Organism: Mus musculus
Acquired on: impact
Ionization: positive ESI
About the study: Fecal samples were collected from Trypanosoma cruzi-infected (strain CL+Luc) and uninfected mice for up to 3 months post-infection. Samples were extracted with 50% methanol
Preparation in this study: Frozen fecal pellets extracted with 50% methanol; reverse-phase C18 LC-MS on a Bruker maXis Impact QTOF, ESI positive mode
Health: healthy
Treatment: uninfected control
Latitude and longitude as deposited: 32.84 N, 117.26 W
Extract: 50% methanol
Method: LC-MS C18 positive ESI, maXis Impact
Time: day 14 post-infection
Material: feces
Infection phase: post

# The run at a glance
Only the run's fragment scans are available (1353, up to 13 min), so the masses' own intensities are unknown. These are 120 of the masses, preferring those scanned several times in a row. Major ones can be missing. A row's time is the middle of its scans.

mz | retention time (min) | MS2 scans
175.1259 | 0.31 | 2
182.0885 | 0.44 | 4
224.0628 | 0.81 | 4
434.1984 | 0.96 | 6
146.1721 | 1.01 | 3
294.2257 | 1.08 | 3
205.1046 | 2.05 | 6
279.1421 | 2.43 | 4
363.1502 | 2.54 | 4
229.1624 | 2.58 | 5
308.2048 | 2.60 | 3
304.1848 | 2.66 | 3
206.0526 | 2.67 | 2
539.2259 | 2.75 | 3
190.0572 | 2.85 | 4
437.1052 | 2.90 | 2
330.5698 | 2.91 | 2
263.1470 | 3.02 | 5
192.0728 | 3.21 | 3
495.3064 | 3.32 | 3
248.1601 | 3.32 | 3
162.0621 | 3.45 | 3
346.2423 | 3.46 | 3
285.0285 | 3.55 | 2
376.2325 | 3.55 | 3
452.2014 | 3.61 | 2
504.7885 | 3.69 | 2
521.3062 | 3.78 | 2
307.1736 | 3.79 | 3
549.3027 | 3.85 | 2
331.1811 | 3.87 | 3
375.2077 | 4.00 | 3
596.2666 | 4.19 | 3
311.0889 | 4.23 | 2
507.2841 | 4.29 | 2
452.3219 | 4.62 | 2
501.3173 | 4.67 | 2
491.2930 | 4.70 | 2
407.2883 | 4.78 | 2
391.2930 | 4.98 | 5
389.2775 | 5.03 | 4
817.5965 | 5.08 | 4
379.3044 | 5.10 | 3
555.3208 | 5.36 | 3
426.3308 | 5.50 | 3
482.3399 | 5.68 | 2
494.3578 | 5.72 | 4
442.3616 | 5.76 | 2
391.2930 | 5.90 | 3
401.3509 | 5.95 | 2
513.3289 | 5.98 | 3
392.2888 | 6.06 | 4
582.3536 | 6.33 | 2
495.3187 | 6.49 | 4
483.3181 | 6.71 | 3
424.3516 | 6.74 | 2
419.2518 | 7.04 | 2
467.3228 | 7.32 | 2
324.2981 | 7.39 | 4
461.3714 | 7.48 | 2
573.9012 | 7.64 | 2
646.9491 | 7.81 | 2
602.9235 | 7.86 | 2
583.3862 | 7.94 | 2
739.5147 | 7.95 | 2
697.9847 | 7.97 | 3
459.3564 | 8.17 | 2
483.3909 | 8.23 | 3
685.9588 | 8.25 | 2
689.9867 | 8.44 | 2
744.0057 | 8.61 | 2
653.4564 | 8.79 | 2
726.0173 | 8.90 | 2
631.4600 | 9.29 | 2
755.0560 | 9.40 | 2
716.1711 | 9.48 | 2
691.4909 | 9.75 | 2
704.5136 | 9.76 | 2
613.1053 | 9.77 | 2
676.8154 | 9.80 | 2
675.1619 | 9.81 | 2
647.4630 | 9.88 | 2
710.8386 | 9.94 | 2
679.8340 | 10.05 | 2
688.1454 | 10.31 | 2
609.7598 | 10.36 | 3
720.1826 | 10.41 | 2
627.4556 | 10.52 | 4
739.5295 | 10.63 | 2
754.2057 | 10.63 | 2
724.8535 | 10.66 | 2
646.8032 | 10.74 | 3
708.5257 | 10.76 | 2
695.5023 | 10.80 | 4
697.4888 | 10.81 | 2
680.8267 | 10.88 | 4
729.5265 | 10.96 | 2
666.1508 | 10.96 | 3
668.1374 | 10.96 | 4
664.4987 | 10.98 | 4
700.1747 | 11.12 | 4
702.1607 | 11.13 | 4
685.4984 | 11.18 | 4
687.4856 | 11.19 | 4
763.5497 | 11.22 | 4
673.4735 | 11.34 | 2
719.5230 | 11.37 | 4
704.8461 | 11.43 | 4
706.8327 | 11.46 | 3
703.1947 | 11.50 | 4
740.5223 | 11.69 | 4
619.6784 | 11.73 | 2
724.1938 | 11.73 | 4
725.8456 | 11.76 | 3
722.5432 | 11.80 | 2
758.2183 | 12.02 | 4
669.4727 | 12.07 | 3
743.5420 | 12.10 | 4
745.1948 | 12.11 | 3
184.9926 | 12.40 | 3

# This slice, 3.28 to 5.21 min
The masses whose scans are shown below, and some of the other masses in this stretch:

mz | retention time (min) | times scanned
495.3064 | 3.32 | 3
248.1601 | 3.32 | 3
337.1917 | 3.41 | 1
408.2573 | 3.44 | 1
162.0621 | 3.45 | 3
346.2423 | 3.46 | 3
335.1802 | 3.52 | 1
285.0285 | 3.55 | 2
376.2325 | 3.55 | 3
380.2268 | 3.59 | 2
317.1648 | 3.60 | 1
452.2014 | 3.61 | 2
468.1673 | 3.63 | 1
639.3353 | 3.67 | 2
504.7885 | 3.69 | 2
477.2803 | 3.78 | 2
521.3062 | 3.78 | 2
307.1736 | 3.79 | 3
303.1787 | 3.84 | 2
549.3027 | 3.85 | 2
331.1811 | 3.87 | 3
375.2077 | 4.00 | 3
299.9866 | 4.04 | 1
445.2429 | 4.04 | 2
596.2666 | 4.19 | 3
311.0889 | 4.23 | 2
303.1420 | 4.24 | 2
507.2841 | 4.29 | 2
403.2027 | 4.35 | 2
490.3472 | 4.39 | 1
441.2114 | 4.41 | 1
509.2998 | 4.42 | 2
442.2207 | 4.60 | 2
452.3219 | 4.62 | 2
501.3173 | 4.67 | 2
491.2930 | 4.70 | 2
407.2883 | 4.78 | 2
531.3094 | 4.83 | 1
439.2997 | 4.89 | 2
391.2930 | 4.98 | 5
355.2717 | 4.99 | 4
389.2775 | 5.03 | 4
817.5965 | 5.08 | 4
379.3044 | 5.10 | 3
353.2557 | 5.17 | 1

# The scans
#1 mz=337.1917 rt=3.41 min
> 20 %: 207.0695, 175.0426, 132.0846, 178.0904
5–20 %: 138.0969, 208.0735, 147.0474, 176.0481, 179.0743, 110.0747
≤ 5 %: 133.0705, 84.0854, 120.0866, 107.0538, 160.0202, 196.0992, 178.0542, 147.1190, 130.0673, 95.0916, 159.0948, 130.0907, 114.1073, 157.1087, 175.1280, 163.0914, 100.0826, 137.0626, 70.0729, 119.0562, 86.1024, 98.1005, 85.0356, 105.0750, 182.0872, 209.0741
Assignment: Best ion formula, uncertain: C21H25N2O2+. This scan alone may not settle the call. Estimated probability 0.76.

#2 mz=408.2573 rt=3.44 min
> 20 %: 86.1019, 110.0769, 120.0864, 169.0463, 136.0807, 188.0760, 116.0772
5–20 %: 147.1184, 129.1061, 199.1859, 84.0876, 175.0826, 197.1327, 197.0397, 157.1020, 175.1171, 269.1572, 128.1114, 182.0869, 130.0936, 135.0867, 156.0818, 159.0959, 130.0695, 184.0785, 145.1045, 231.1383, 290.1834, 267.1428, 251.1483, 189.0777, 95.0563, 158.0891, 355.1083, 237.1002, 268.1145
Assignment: Small ions: 156.0818 C11H10N+, 147.1184 C11H15+.

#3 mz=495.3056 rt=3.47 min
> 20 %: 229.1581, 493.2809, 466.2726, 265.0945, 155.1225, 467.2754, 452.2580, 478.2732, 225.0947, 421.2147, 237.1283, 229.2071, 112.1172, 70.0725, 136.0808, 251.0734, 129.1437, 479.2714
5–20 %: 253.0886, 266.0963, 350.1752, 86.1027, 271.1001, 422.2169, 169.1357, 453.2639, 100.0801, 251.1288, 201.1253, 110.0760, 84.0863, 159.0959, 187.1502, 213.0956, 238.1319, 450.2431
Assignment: Mass differences fit C2H4 to 467.2754. Small ions: 169.1357 C9H17N2O+.

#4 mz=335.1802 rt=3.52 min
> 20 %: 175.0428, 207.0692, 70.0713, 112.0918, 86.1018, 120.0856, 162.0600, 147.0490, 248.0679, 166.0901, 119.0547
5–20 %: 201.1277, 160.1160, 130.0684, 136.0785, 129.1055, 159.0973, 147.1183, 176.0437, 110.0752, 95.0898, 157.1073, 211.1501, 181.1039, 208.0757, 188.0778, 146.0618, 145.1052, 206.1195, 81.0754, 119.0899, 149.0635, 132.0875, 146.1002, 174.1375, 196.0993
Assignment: Small ions: 147.1183 C11H15+.

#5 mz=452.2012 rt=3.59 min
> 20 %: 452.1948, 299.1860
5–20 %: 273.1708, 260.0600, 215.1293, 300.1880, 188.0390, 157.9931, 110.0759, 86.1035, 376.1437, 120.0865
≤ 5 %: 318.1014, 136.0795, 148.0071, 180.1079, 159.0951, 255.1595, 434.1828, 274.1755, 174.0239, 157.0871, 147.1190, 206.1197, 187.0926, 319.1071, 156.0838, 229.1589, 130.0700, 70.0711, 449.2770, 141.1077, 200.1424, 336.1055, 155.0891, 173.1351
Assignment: Candidate ion formulas, none certain: C25H30N3O3S+ 0.13.

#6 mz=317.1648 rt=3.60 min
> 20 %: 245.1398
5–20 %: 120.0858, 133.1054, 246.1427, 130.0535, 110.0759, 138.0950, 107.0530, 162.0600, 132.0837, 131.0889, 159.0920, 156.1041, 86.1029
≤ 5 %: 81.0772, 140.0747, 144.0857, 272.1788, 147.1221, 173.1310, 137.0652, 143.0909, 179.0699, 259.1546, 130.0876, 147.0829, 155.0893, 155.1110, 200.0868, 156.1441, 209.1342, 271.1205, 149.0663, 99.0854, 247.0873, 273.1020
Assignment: Best ion formula, uncertain: C16H21N4O3+. Another ion of the same compound would help confirm this. Estimated probability 0.53.
Fragment ions:
  156.1041 C8H14NO2+
  159.0920 C10H11N2+
  245.1398 C13H17N4O+

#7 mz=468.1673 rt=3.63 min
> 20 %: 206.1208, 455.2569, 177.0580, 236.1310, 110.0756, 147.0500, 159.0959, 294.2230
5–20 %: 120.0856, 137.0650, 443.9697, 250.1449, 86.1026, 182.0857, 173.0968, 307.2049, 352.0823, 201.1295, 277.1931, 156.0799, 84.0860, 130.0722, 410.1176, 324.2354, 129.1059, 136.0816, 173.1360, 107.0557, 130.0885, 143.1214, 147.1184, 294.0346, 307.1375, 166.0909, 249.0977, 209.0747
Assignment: Small ions: 147.1184 C11H15+, 130.0885 C6H12NO2+.

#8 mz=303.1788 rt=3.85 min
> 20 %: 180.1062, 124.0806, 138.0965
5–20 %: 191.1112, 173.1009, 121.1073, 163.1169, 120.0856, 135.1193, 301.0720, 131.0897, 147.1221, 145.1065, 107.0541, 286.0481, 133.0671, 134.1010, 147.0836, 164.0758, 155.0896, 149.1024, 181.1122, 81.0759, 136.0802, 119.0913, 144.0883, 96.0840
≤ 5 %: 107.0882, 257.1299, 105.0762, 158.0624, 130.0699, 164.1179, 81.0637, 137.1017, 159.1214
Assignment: Best ion formula, uncertain: C11H23N6O4+. The call may need more than this one scan. Much of the strong signal is not assigned to this ion.

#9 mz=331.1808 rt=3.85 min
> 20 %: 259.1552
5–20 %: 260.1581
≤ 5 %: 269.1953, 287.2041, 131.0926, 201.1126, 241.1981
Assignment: Candidate ion formulas, none certain: C14H27N4O3S+ 0.09.

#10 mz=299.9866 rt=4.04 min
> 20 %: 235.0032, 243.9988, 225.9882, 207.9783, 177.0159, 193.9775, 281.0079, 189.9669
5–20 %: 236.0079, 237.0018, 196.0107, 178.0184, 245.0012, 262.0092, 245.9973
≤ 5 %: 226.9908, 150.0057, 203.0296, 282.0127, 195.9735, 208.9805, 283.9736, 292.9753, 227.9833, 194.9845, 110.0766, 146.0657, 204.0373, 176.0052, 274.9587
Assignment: Reads as metal adduct ion. Estimated probability 0.70.

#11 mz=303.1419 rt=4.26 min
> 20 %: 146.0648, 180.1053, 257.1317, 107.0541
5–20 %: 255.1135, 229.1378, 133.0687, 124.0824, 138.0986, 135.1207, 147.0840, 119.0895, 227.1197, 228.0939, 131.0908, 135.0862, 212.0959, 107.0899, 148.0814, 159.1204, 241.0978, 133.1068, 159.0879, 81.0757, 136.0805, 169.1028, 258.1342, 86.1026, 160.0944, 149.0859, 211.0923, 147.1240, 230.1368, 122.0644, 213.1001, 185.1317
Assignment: Best ion formula, uncertain: C13H23N2O4S+. This scan alone may not settle the call. Estimated probability 0.50.
Fragment ions:
  107.0541 C4H11OS+
  119.0895 C6H15S+
  122.0644 C4H12NOS+
  131.0908 C7H15S+
  133.0687 C6H13OS+
  133.1068 C7H17S+
  136.0805 C5H14NOS+
  146.0648 C6H12NOS+
  147.0840 C7H15OS+
  148.0814 C6H14NOS+
  159.1204 C9H19S+
  180.1053 C7H18NO2S+
  211.0923 C10H15N2OS+
  212.0959 C7H18NO4S+
  229.1378 C11H21N2OS+
  257.1317 C12H21N2O2S+

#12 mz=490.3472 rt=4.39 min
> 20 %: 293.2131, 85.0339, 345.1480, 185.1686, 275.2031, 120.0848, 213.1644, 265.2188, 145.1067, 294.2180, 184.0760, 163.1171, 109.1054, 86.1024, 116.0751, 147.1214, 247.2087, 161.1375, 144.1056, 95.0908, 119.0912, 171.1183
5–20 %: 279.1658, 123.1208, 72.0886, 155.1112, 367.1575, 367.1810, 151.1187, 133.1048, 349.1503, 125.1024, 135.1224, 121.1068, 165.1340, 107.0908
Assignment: Small ions: 171.1183 C13H15+.

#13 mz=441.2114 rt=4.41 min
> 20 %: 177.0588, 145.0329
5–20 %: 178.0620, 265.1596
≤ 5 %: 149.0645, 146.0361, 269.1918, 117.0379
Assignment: Candidate ion formulas, none certain: C26H33O4S+ 0.44.

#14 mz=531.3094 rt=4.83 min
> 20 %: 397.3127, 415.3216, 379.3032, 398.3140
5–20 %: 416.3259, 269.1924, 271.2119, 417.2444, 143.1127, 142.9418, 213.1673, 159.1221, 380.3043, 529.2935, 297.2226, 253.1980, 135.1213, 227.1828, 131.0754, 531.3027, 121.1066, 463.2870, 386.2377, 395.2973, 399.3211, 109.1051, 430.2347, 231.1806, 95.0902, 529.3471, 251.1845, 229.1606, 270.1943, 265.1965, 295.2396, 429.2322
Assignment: Best ion formula, uncertain: C27H48O8P+. This scan alone may not settle the call.

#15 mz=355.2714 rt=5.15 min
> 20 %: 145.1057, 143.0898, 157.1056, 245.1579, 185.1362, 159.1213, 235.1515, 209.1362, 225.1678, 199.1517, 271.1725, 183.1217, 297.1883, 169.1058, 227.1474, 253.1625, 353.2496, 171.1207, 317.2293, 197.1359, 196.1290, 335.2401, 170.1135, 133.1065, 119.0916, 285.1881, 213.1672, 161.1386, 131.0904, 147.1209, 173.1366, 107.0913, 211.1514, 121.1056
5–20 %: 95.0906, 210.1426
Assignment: Candidate ion formulas, none certain: C21H39O2S+ 0.18.

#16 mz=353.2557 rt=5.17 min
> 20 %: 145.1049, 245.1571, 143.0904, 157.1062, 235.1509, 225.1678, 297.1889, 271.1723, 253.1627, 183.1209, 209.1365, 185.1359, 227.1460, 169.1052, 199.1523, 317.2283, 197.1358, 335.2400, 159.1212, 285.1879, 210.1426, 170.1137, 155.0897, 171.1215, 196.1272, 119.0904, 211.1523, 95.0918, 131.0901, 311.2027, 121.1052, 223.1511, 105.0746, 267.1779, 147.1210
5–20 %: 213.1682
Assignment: Candidate ion formulas, none certain: C21H37O2S+ 0.24.

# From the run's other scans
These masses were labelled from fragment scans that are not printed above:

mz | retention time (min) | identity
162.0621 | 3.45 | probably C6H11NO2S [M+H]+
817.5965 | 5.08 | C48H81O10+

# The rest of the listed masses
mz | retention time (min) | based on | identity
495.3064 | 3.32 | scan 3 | unlabelled
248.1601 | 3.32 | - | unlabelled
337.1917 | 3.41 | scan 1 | tentatively C21H25N2O2+
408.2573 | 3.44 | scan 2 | unlabelled
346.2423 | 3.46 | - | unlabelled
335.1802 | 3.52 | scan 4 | unlabelled
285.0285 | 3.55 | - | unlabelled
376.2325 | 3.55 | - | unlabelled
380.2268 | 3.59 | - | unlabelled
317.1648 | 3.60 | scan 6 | tentatively C16H21N4O3+
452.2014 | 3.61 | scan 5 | unlabelled
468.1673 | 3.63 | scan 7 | unlabelled
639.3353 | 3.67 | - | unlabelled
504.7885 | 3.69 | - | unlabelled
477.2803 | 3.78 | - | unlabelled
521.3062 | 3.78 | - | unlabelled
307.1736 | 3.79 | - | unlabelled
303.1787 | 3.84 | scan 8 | tentatively C11H23N6O4+ (the spectrum may be mixed)
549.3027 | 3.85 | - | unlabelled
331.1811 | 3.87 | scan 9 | unlabelled
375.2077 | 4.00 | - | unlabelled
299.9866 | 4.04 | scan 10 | probably a metal adduct ion
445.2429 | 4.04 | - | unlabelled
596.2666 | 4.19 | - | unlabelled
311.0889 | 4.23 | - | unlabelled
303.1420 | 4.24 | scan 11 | tentatively C13H23N2O4S+
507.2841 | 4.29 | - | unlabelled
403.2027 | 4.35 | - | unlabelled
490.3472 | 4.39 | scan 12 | unlabelled
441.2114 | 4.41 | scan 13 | unlabelled
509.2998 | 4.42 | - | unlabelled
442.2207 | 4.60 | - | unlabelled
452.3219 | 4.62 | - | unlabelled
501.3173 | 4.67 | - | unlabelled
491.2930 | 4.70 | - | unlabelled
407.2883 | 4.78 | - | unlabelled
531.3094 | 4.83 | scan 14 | tentatively C27H48O8P+
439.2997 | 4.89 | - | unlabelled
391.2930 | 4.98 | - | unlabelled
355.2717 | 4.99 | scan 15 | unlabelled
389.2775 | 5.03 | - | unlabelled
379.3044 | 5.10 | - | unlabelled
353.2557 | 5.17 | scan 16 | unlabelled